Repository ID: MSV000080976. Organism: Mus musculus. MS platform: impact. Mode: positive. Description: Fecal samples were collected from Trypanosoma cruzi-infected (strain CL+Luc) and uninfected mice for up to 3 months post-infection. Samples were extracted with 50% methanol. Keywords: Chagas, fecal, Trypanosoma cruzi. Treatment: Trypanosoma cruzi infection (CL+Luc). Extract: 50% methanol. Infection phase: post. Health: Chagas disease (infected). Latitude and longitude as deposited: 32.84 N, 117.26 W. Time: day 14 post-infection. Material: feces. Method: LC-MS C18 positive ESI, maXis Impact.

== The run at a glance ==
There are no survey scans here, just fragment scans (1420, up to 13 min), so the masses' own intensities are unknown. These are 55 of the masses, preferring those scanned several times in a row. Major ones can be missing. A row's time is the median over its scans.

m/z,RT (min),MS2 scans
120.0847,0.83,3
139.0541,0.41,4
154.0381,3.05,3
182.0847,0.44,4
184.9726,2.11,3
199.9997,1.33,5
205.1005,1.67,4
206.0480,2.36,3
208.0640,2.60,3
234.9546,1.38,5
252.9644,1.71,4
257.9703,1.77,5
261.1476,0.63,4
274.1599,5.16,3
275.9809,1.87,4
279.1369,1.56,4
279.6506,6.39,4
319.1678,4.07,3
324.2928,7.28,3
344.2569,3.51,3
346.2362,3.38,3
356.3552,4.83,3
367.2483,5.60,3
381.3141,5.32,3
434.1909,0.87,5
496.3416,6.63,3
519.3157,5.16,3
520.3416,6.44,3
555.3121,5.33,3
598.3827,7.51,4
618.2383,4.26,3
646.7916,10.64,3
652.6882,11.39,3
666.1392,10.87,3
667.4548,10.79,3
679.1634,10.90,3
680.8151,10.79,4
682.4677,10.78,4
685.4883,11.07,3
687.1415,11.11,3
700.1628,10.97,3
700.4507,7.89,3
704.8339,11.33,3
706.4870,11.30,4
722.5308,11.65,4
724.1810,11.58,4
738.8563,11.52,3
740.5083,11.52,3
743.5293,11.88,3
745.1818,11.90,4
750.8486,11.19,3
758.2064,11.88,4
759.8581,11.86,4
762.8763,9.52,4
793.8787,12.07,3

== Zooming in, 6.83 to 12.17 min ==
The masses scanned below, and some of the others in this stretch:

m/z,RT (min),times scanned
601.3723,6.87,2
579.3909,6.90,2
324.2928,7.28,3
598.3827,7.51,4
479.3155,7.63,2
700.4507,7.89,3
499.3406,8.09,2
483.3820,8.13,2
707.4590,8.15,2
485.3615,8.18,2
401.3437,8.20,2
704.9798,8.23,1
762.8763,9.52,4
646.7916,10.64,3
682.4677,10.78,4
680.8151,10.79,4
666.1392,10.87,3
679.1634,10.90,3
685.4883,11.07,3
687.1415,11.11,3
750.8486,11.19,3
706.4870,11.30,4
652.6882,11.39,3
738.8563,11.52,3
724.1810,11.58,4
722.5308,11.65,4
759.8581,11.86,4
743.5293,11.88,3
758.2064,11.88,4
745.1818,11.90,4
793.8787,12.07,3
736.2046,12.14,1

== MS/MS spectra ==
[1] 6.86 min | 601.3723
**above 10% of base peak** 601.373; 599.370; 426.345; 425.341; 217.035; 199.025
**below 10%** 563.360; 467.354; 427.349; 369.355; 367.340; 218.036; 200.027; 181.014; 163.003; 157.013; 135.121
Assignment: The ion is C33H54NaO8+. Another ion of the same compound would help confirm this. Confidence 0.97.
Annotated peaks: m/z 601.373 C33H54NaO8+ precursor | m/z 425.341 C27H46NaO2+ | m/z 217.035 C8H9O7+ | m/z 199.025 C8H7O6+ | m/z 181.014 C8H5O5+ | m/z 157.013 C6H5O5+

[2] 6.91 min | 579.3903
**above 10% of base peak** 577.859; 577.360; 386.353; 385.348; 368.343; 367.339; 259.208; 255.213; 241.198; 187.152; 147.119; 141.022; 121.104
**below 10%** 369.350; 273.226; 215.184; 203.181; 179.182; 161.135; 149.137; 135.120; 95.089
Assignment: The ion is C33H55O8+. Confidence 0.99.
Annotated peaks: m/z 385.348 C27H45O+ | m/z 367.339 C27H43+ | m/z 259.208 C18H27O+ | m/z 255.213 C19H27+ | m/z 241.198 C18H25+ | m/z 203.181 C15H23+ | m/z 179.182 C13H23+ | m/z 161.135 C12H17+

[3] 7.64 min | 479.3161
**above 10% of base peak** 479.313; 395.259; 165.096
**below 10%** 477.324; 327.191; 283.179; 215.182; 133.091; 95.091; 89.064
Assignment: Best ion formula, uncertain: C29H44NaO4+. This scan alone may not settle the call.

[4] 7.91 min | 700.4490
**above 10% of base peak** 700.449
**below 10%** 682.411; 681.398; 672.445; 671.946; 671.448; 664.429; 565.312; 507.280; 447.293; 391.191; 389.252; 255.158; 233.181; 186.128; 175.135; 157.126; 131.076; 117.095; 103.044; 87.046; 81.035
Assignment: Precursor loses 2 H2O to 664.429. No formula scored well. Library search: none.

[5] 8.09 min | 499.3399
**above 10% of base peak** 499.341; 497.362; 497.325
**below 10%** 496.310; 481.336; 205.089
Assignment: C29H48NaO5+; most likely C29H48O5 as [M+Na]+. No structure assigned.

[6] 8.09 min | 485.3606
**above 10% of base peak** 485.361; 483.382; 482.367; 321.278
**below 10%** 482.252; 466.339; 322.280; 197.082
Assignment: Best ion formula, uncertain: C29H50NaO4+. Another ion of the same compound would help confirm this.

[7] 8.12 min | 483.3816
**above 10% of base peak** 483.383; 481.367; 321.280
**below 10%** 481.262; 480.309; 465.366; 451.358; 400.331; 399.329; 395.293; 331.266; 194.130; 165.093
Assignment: Best ion formula, uncertain: C30H52NaO3+. This scan alone may not settle the call.

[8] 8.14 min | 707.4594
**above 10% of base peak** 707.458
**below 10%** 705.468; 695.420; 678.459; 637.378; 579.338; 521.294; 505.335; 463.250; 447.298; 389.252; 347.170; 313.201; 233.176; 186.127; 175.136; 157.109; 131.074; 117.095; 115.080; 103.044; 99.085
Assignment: Best ion formula, uncertain: C34H68NaO13+. This scan alone may not settle the call. Confidence 0.65.
Annotated peaks: m/z 707.458 C34H68NaO13+ precursor | m/z 637.378 C29H58NaO13+ loss of C5H10 | m/z 579.338 C26H52NaO12+ | m/z 521.294 C23H46NaO11+ | m/z 505.335 C24H50NaO9+ | m/z 347.170 C14H28NaO8+ | m/z 233.176 C12H25O4+

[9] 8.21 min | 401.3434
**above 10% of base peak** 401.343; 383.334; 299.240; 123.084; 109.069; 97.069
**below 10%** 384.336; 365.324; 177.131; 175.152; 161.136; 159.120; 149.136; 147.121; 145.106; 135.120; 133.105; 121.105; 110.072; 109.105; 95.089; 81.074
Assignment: C27H45O2+; most likely C27H44O2 as [M+H]+. No structure assigned. Some main peaks are unassigned, so the spectrum may be mixed.

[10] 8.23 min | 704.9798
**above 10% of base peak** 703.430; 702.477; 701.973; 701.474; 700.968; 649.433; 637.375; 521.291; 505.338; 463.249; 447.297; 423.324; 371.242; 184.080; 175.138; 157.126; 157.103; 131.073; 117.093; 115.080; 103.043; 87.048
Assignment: No formula scored well. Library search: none.

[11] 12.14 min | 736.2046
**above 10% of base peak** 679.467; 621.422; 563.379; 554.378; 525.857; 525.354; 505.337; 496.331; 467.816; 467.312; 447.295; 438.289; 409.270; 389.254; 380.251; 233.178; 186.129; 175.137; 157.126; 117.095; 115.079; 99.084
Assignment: C33H41BrFKN7O4+ fits the precursor's mass; [M+K]+ of C33H41BrFN7O4. Structure not assigned.
Annotated peaks: m/z 505.337 C29H40FN7+• | m/z 496.331 C31H40N6+• | m/z 467.312 C29H40FN2O2+ | m/z 186.129 C13H16N+

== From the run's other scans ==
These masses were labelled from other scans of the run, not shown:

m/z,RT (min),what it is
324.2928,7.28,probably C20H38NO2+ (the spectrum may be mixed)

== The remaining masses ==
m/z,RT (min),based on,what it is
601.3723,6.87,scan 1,probably C33H54NaO8+
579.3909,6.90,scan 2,C33H55O8+
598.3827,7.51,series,"likely an ethoxylated polymer, in a series 44.026 Da apart in neutral mass"
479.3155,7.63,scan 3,tentatively C29H44NaO4+
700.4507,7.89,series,"likely an ethoxylated polymer, in a series 44.026 Da apart in neutral mass"
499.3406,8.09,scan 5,probably C29H48O5 [M+Na]+
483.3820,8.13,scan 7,tentatively C30H52NaO3+
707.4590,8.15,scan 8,"tentatively C34H68NaO13+, in a PEG-type series, so probably a contaminant"
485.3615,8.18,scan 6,tentatively C29H50NaO4+
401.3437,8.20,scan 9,probably C27H44O2 [M+H]+ (the spectrum may be mixed)
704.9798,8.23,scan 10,no label
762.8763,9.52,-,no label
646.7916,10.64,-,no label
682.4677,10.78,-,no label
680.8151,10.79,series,"likely an ethoxylated polymer, in a series 44.026 Da apart in neutral mass"
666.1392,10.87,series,"likely an ethoxylated polymer, in a series 44.026 Da apart in neutral mass"
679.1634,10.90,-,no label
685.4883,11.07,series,"likely an ethoxylated polymer, in a series 44.026 Da apart in neutral mass"
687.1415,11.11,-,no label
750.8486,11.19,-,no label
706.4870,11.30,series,"likely an ethoxylated polymer, in a series 44.026 Da apart in neutral mass"
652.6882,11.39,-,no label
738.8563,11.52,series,"likely an ethoxylated polymer, in a series 44.026 Da apart in neutral mass"
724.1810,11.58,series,"likely an ethoxylated polymer, in a series 44.026 Da apart in neutral mass"
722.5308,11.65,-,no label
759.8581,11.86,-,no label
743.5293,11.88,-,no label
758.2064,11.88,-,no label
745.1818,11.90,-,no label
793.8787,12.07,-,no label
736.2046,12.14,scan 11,probably C33H41BrFN7O4 [M+K]+